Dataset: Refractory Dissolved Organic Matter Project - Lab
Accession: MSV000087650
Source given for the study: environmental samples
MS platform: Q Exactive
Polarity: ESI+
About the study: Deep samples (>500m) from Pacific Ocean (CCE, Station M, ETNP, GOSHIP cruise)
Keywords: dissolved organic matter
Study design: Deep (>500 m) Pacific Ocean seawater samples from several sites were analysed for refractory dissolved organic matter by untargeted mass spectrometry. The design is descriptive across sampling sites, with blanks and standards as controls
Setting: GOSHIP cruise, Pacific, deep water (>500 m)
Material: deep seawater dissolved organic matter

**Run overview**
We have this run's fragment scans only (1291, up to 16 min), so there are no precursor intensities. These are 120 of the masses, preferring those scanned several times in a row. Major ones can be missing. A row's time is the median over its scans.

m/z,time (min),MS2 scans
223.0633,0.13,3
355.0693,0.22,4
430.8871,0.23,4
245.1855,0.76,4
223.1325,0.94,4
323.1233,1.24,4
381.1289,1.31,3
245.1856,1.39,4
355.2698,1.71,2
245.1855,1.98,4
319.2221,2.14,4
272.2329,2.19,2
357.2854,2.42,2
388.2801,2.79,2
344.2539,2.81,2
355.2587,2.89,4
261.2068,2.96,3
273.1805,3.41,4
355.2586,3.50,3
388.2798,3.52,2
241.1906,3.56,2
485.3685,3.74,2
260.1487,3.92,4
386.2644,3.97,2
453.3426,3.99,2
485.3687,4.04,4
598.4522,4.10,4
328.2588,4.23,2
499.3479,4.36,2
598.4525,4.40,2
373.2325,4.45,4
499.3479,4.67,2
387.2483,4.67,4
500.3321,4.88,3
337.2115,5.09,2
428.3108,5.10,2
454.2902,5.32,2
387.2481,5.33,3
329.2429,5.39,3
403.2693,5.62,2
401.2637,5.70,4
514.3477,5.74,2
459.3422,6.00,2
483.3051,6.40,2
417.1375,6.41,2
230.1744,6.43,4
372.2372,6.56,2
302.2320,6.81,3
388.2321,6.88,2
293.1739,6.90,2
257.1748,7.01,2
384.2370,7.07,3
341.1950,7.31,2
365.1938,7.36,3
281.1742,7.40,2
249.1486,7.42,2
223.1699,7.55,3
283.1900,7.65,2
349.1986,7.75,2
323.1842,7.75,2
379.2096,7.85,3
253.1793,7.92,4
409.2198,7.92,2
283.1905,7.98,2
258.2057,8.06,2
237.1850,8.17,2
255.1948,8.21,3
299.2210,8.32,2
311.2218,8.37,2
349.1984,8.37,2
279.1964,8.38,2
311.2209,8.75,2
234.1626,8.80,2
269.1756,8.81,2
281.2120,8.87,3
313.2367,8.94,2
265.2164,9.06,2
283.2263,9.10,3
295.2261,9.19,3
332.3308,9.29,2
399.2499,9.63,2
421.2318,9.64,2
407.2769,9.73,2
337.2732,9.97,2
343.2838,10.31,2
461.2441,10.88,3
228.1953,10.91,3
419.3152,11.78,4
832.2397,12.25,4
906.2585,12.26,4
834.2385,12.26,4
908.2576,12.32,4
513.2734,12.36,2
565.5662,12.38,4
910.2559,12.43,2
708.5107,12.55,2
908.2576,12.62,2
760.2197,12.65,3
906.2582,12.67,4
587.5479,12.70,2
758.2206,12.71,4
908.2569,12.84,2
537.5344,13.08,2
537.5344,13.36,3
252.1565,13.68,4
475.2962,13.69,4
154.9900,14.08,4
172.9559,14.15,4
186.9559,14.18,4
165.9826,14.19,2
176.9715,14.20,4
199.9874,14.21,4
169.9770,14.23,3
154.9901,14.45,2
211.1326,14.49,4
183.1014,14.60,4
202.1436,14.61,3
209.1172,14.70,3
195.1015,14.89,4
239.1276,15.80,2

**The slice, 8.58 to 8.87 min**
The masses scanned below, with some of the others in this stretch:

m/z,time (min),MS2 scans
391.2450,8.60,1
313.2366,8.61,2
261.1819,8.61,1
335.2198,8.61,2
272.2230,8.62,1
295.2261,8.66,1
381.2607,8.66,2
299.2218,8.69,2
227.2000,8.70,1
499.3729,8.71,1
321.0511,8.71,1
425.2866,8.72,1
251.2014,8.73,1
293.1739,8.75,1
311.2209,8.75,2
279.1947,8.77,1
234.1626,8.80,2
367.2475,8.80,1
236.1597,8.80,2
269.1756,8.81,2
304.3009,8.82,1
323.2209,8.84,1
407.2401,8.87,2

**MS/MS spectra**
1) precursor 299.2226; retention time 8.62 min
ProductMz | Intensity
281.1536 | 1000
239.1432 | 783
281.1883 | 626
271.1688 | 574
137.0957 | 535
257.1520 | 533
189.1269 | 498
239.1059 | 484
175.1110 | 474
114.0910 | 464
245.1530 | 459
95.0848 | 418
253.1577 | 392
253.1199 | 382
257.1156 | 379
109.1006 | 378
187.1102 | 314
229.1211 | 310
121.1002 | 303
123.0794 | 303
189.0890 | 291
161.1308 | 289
Low-mass fragments fit 137.0957 C9H13O+, 121.1002 C9H13+, 109.1006 C8H13+, 95.0848 C7H11+. No formula scored well. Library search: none.

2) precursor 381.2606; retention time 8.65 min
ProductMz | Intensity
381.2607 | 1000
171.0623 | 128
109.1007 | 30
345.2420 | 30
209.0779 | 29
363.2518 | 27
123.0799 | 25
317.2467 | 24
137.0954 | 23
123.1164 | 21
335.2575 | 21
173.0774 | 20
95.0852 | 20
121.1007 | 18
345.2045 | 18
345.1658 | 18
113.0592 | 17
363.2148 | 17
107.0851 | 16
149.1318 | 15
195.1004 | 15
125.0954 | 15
Low-mass fragments fit 149.1318 C11H17+, 137.0954 C9H13O+, 125.0954 C8H13O+, 123.1164 C9H15+, 123.0799 C8H11O+, 121.1007 C9H13+, 113.0592 C6H9O2+, 109.1007 C8H13+, 107.0851 C8H11+, 95.0852 C7H11+. No formula scored well. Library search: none.

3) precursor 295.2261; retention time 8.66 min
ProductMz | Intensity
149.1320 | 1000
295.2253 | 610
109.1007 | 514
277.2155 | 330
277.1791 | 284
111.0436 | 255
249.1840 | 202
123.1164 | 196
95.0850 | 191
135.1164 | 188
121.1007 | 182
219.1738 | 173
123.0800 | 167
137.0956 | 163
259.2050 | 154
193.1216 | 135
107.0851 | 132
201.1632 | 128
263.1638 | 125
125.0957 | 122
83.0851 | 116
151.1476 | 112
Ion formula C18H31O3+; adduct and structure open. Confidence 1.00.
Peaks:
- 83.0851: C6H11+
- 95.0850: C7H11+
- 107.0851: C8H11+
- 109.1007: C8H13+
- 111.0436: C6H7O2+
- 121.1007: C9H13+
- 123.0800: C8H11O+
- 123.1164: C9H15+
- 125.0957: C8H13O+
- 135.1164: C10H15+
- 137.0956: C9H13O+
- 149.1320: C11H17+
- 151.1476: C11H19+
- 193.1216: C12H17O2+
- 201.1632: C15H21+
- 219.1738: C15H23O+ (loss of C3H8O2)
- 249.1840: C16H25O2+ (loss of C2H6O)
- 259.2050: C18H27O+ (loss of 2 H2O)
- 277.2155: C18H29O2+ (loss of H2O)
- 295.2253: C18H31O3+ precursor

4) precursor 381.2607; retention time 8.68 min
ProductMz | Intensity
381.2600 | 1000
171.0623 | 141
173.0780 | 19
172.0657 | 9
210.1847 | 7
Ion formula probably C20H38NaO5+. Confidence 0.67.
Peaks:
- 171.0623: C6H12NaO4+
- 173.0780: C6H14NaO4+
- 381.2600: C20H38NaO5+ precursor

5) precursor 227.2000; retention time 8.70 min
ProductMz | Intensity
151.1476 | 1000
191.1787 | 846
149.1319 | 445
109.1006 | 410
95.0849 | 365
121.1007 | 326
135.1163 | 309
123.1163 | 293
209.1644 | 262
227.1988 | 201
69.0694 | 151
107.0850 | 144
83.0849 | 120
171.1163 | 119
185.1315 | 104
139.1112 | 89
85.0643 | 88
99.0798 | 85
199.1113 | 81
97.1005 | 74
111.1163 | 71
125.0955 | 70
Likely formula C14H26O2 ([M+H]+, ion C14H27O2+). Confidence 0.97.
Peaks:
- 69.0694: C5H9+
- 83.0849: C6H11+
- 85.0643: C5H9O+
- 95.0849: C7H11+
- 97.1005: C7H13+
- 99.0798: C6H11O+
- 107.0850: C8H11+
- 109.1006: C8H13+
- 111.1163: C8H15+
- 121.1007: C9H13+
- 123.1163: C9H15+
- 125.0955: C8H13O+
- 139.1112: C9H15O+ (loss of C5H12O)
- 149.1319: C11H17+
- 151.1476: C11H19+ (loss of C3H8O2)
- 191.1787: C14H23+ (loss of 2 H2O)
- 227.1988: C14H27O2+ precursor

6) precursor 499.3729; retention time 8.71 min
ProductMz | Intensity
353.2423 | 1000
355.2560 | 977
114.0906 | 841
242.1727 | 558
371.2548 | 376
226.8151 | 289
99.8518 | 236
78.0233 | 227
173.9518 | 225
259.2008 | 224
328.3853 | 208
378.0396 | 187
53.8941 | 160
Ion formula C27H51N2O6+; adduct and structure open. This scan alone may not settle the call.

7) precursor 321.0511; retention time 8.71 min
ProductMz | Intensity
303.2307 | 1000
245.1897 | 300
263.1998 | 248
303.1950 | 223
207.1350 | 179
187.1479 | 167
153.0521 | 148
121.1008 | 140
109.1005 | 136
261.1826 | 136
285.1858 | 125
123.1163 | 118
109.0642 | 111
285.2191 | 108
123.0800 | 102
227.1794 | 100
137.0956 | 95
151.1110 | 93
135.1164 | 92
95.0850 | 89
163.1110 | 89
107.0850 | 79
Low-mass fragments fit 123.0800 C8H11O+, 109.1005 C8H13+, 109.0642 C7H9O+, 107.0850 C8H11+, 95.0850 C7H11+. No formula scored well. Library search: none.

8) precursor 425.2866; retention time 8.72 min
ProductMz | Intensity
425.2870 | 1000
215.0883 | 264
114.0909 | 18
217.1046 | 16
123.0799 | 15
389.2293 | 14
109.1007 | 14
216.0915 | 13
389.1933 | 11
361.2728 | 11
[M+Na]+ of C22H42O6; a weak lead is Span 40, CCCCCCCCCCCCCCCC(=O)OCC(O)C1OCC(O)C1O or something close to it. Confidence 0.56. Class: Fatty Acyls.
Peaks:
- 109.1007: C8H13+
- 123.0799: C8H11O+
- 215.0883: C8H16NaO5+
- 217.1046: C8H18NaO5+
- 425.2870: C22H42NaO6+ precursor

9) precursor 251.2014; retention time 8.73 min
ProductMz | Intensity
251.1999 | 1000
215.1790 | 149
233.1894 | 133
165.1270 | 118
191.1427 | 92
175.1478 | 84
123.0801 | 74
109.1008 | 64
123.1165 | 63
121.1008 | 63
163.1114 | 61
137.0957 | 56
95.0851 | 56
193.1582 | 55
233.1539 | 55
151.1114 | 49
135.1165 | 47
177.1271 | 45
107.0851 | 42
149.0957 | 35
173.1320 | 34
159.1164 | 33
Likely formula C16H26O2 ([M+H]+, ion C16H27O2+). Confidence 0.73.
Peaks:
- 95.0851: C7H11+
- 107.0851: C8H11+
- 109.1008: C8H13+
- 121.1008: C9H13+
- 123.0801: C8H11O+
- 123.1165: C9H15+
- 135.1165: C10H15+
- 137.0957: C9H13O+
- 149.0957: C10H13O+
- 151.1114: C10H15O+
- 163.1114: C11H15O+ (loss of C5H12O)
- 165.1270: C11H17O+ (loss of C5H10O)
- 173.1320: C13H17+
- 175.1478: C13H19+ (loss of C3H8O2)
- 177.1271: C12H17O+ (loss of C4H10O)
- 191.1427: C13H19O+ (loss of C3H8O)
- 193.1582: C13H21O+ (loss of C3H6O)
- 215.1790: C16H23+ (loss of 2 H2O)
- 233.1894: C16H25O+ (loss of H2O)
- 251.1999: C16H27O2+ precursor

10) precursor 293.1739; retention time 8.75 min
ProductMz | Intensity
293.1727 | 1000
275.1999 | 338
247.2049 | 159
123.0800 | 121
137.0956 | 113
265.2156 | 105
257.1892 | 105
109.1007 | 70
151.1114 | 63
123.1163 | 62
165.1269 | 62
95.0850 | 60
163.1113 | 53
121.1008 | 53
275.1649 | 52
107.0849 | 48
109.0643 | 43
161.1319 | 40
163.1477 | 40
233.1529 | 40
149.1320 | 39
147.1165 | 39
Ion formula probably C17H25O4+. Confidence 0.65.
Peaks:
- 95.0850: C7H11+
- 107.0849: C8H11+
- 109.0643: C7H9O+
- 109.1007: C8H13+
- 121.1008: C9H13+
- 123.0800: C8H11O+
- 123.1163: C9H15+
- 137.0956: C9H13O+
- 147.1165: C11H15+
- 149.1320: C11H17+
- 151.1114: C10H15O+
- 161.1319: C12H17+
- 163.1113: C11H15O+
- 163.1477: C12H19+
- 165.1269: C11H17O+
- 233.1529: C15H21O2+ (loss of C2H4O2)
- 293.1727: C17H25O4+ precursor

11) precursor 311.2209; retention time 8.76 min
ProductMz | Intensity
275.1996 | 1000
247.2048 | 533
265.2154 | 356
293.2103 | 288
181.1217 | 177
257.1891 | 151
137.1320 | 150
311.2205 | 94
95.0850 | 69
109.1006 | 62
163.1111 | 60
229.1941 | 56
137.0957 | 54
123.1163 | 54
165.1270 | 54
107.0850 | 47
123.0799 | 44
Ion formula C18H31O4+; adduct and structure open. Confidence 0.99.
Peaks:
- 95.0850: C7H11+
- 107.0850: C8H11+
- 109.1006: C8H13+
- 123.0799: C8H11O+
- 123.1163: C9H15+
- 137.0957: C9H13O+
- 137.1320: C10H17+
- 163.1111: C11H15O+
- 165.1270: C11H17O+
- 181.1217: C11H17O2+
- 229.1941: C17H25+
- 247.2048: C17H27O+ (loss of CH2O2 + H2O)
- 257.1891: C18H25O+ (loss of 3 H2O)
- 265.2154: C17H29O2+ (loss of CH2O2)
- 275.1996: C18H27O2+ (loss of 2 H2O)
- 293.2103: C18H29O3+ (loss of H2O)
- 311.2205: C18H31O4+ precursor

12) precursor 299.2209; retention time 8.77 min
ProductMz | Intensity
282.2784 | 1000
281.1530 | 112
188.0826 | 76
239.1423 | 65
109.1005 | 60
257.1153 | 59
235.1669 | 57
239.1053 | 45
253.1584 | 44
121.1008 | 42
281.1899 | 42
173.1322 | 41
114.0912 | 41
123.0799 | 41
Ion formula C17H31O4+; adduct and structure open. Another ion of the same compound would help confirm this.

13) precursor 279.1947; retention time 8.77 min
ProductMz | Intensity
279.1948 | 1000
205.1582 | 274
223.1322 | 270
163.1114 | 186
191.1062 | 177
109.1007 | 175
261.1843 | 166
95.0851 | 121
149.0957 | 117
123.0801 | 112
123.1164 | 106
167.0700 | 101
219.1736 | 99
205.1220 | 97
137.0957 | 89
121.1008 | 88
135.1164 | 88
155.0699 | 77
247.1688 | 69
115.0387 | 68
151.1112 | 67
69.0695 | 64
Ion formula C17H27O3+; adduct and structure open. Confidence 1.00.
Peaks:
- 69.0695: C5H9+
- 95.0851: C7H11+
- 109.1007: C8H13+
- 115.0387: C5H7O3+
- 121.1008: C9H13+
- 123.0801: C8H11O+
- 123.1164: C9H15+
- 135.1164: C10H15+
- 137.0957: C9H13O+
- 149.0957: C10H13O+
- 151.1112: C10H15O+
- 155.0699: C8H11O3+
- 163.1114: C11H15O+
- 167.0700: C9H11O3+
- 191.1062: C12H15O2+ (loss of C5H12O)
- 205.1220: C13H17O2+ (loss of C4H10O)
- 205.1582: C14H21O+ (loss of C3H6O2)
- 219.1736: C15H23O+ (loss of C2H4O2)
- 223.1322: C13H19O3+ (loss of C4H8)
- 247.1688: C16H23O2+ (loss of CH4O)
- 261.1843: C17H25O2+ (loss of H2O)
- 279.1948: C17H27O3+ precursor

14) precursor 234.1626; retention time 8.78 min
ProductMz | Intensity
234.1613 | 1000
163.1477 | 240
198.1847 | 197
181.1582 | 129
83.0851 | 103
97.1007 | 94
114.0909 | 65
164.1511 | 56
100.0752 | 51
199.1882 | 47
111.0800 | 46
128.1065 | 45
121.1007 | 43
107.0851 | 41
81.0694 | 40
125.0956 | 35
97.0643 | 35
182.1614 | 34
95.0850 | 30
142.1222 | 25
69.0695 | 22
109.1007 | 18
Ion formula probably C12H25ClNO+. Confidence 0.79.
Peaks:
- 69.0695: C5H9+
- 81.0694: C6H9+
- 83.0851: C6H11+
- 95.0850: C7H11+
- 97.0643: C6H9O+
- 97.1007: C7H13+
- 100.0752: C5H10NO+
- 107.0851: C8H11+
- 109.1007: C8H13+
- 111.0800: C7H11O+
- 114.0909: C6H12NO+
- 121.1007: C9H13+
- 125.0956: C8H13O+
- 128.1065: C7H14NO+
- 142.1222: C8H16NO+ (loss of C4H9Cl)
- 198.1847: C12H24NO+ (loss of HCl)
- 234.1613: C12H25ClNO+ precursor

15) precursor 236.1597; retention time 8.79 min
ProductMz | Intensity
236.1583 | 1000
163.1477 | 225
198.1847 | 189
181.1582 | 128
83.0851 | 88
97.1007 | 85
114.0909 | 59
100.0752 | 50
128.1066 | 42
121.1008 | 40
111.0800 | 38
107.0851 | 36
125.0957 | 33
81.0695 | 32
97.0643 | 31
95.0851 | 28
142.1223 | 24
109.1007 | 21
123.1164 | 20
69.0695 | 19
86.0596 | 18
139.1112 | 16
Low-mass fragments fit 163.1477 C12H19+, 142.1223 C8H16NO+, 139.1112 C9H15O+, 128.1066 C7H14NO+, 125.0957 C8H13O+, 123.1164 C9H15+, 114.0909 C6H12NO+, 111.0800 C7H11O+, 109.1007 C8H13+, 100.0752 C5H10NO+, 97.1007 C7H13+, 97.0643 C6H9O+, 95.0851 C7H11+, 86.0596 C4H8NO+, 83.0851 C6H11+, 81.0695 C6H9+, 69.0695 C5H9+. No formula scored well. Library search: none.

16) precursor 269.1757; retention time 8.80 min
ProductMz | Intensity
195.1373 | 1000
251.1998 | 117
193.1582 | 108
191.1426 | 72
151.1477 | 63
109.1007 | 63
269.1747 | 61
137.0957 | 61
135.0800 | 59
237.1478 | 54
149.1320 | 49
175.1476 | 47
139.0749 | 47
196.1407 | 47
Likely formula C15H24O4 ([M+H]+, ion C15H25O4+). Confidence 0.90.
Peaks:
- 109.1007: C8H13+
- 135.0800: C9H11O+
- 137.0957: C9H13O+
- 139.0749: C8H11O2+
- 149.1320: C11H17+
- 151.1477: C11H19+
- 175.1476: C13H19+ (loss of C2H6O4)
- 191.1426: C13H19O+ (loss of C2H6O3)
- 193.1582: C13H21O+ (loss of C2H4O3)
- 195.1373: C12H19O2+ (loss of C3H6O2)
- 237.1478: C14H21O3+ (loss of CH4O)
- 269.1747: C15H25O4+ precursor

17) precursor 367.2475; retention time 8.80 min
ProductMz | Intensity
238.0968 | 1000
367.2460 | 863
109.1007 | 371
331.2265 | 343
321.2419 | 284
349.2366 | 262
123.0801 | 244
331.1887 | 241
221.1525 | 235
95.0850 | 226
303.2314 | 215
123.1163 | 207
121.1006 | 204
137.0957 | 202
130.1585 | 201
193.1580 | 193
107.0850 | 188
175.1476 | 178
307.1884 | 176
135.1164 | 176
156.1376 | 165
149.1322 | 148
Likely formula C21H34O5 ([M+H]+, ion C21H35O5+). Confidence 0.83.
Peaks:
- 95.0850: C7H11+
- 107.0850: C8H11+
- 109.1007: C8H13+
- 121.1006: C9H13+
- 123.0801: C8H11O+
- 123.1163: C9H15+
- 135.1164: C10H15+
- 137.0957: C9H13O+
- 149.1322: C11H17+
- 175.1476: C13H19+
- 193.1580: C13H21O+
- 221.1525: C14H21O2+
- 303.2314: C20H31O2+ (loss of CH2O2 + H2O)
- 307.1884: C18H27O4+ (loss of C3H8O)
- 321.2419: C20H33O3+ (loss of CH2O2)
- 331.2265: C21H31O3+ (loss of 2 H2O)
- 349.2366: C21H33O4+ (loss of H2O)
- 367.2460: C21H35O5+ precursor

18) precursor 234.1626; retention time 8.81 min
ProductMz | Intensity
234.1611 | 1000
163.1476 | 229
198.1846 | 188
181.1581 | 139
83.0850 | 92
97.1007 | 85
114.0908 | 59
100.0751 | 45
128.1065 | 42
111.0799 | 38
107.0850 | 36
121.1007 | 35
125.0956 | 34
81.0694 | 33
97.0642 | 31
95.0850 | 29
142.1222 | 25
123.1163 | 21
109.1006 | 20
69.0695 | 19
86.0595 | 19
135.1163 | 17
Ion formula probably C12H25ClNO+. Confidence 0.79.
Peaks:
- 69.0695: C5H9+
- 81.0694: C6H9+
- 83.0850: C6H11+
- 86.0595: C4H8NO+
- 95.0850: C7H11+
- 97.0642: C6H9O+
- 97.1007: C7H13+
- 100.0751: C5H10NO+
- 107.0850: C8H11+
- 109.1006: C8H13+
- 111.0799: C7H11O+
- 114.0908: C6H12NO+
- 121.1007: C9H13+
- 123.1163: C9H15+
- 125.0956: C8H13O+
- 128.1065: C7H14NO+
- 142.1222: C8H16NO+ (loss of C4H9Cl)
- 198.1846: C12H24NO+ (loss of HCl)
- 234.1611: C12H25ClNO+ precursor

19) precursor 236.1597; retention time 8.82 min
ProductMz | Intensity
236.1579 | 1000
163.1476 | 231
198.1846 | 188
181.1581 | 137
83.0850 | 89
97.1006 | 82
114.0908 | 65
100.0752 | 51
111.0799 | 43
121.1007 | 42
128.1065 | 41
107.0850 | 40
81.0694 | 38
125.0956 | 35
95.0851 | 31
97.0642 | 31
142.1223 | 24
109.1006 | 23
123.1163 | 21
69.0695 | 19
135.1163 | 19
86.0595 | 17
Low-mass fragments fit 163.1476 C12H19+, 128.1065 C7H14NO+, 125.0956 C8H13O+, 123.1163 C9H15+, 114.0908 C6H12NO+, 111.0799 C7H11O+, 109.1006 C8H13+, 100.0752 C5H10NO+, 97.1006 C7H13+, 97.0642 C6H9O+, 95.0851 C7H11+, 86.0595 C4H8NO+, 83.0850 C6H11+, 81.0694 C6H9+, 69.0695 C5H9+. No formula scored well. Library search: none.

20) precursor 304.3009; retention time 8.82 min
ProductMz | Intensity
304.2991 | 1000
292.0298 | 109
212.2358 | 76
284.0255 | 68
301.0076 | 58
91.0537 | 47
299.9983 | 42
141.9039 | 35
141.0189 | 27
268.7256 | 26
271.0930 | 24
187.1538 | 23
Likely formula C21H38N ([M]+, ion C21H38N+).

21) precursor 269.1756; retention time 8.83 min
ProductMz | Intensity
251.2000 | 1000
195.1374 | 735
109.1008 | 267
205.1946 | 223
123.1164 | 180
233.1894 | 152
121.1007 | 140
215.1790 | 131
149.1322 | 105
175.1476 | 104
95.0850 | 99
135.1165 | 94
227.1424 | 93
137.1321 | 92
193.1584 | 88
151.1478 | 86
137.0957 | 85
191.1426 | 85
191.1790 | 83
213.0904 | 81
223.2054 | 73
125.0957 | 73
Ion formula C15H25O4+; adduct and structure open. Confidence 0.99.
Peaks:
- 95.0850: C7H11+
- 109.1008: C8H13+
- 121.1007: C9H13+
- 123.1164: C9H15+
- 125.0957: C8H13O+
- 135.1165: C10H15+
- 137.0957: C9H13O+
- 137.1321: C10H17+
- 149.1322: C11H17+
- 151.1478: C11H19+
- 175.1476: C13H19+ (loss of C2H6O4)
- 191.1426: C13H19O+ (loss of C2H6O3)
- 191.1790: C14H23+ (loss of CH2O4)
- 193.1584: C13H21O+ (loss of C2H4O3)
- 195.1374: C12H19O2+ (loss of C3H6O2)

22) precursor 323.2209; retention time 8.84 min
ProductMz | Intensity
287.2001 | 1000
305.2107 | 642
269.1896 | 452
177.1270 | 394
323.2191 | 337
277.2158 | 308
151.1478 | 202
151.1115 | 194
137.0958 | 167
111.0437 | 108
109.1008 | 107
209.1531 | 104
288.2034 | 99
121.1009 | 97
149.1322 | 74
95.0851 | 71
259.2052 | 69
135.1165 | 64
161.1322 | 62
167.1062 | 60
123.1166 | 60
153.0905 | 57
Ion formula C19H31O4+; adduct and structure open. Confidence 0.99.
Peaks:
- 95.0851: C7H11+
- 109.1008: C8H13+
- 111.0437: C6H7O2+
- 121.1009: C9H13+
- 123.1166: C9H15+
- 135.1165: C10H15+
- 137.0958: C9H13O+
- 149.1322: C11H17+
- 151.1115: C10H15O+
- 151.1478: C11H19+
- 153.0905: C9H13O2+
- 161.1322: C12H17+
- 167.1062: C10H15O2+
- 177.1270: C12H17O+
- 209.1531: C13H21O2+
- 259.2052: C18H27O+ (loss of CH2O2 + H2O)
- 269.1896: C19H25O+ (loss of 3 H2O)
- 277.2158: C18H29O2+ (loss of CH2O2)
- 287.2001: C19H27O2+ (loss of 2 H2O)
- 305.2107: C19H29O3+ (loss of H2O)
- 323.2191: C19H31O4+ precursor

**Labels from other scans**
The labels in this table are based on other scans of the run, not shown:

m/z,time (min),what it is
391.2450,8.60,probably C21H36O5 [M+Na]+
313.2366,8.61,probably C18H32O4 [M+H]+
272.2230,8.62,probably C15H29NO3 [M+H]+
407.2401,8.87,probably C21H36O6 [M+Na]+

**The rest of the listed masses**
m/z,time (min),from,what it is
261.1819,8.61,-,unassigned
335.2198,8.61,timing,probably [M+Na]+ of the molecule that gives 313.2366 (C18H32O4)
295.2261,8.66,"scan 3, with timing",probably [M+H-H2O]+ of the molecule that gives 313.2366 (C18H32O4)
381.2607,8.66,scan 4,tentatively C20H38NaO5+
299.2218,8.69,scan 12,probably C17H31O4+
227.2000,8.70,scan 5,probably C14H26O2 [M+H]+
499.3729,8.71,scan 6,probably C27H51N2O6+
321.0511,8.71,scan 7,unassigned
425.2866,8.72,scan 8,"tentatively Span 40 or an isomer, C22H42O6 [M+Na]+, usually a lab contaminant"
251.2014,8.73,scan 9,probably C16H26O2 [M+H]+
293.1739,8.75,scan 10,tentatively C17H25O4+
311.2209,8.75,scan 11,C18H31O4+
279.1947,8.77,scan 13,C17H27O3+
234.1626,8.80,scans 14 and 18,tentatively C12H25ClNO+
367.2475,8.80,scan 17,probably C21H34O5 [M+H]+
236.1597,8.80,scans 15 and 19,unassigned
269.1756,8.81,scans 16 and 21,probably C15H24O4 [M+H]+
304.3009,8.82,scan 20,probably C21H38N [M]+
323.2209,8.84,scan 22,C19H31O4+

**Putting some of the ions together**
- At 8.61 min, 3 masses probably come from one molecule, C18H32O4: 313.2366 [M+H]+, 335.2198 [M+Na]+ and 295.2261 [M+H-H2O]+.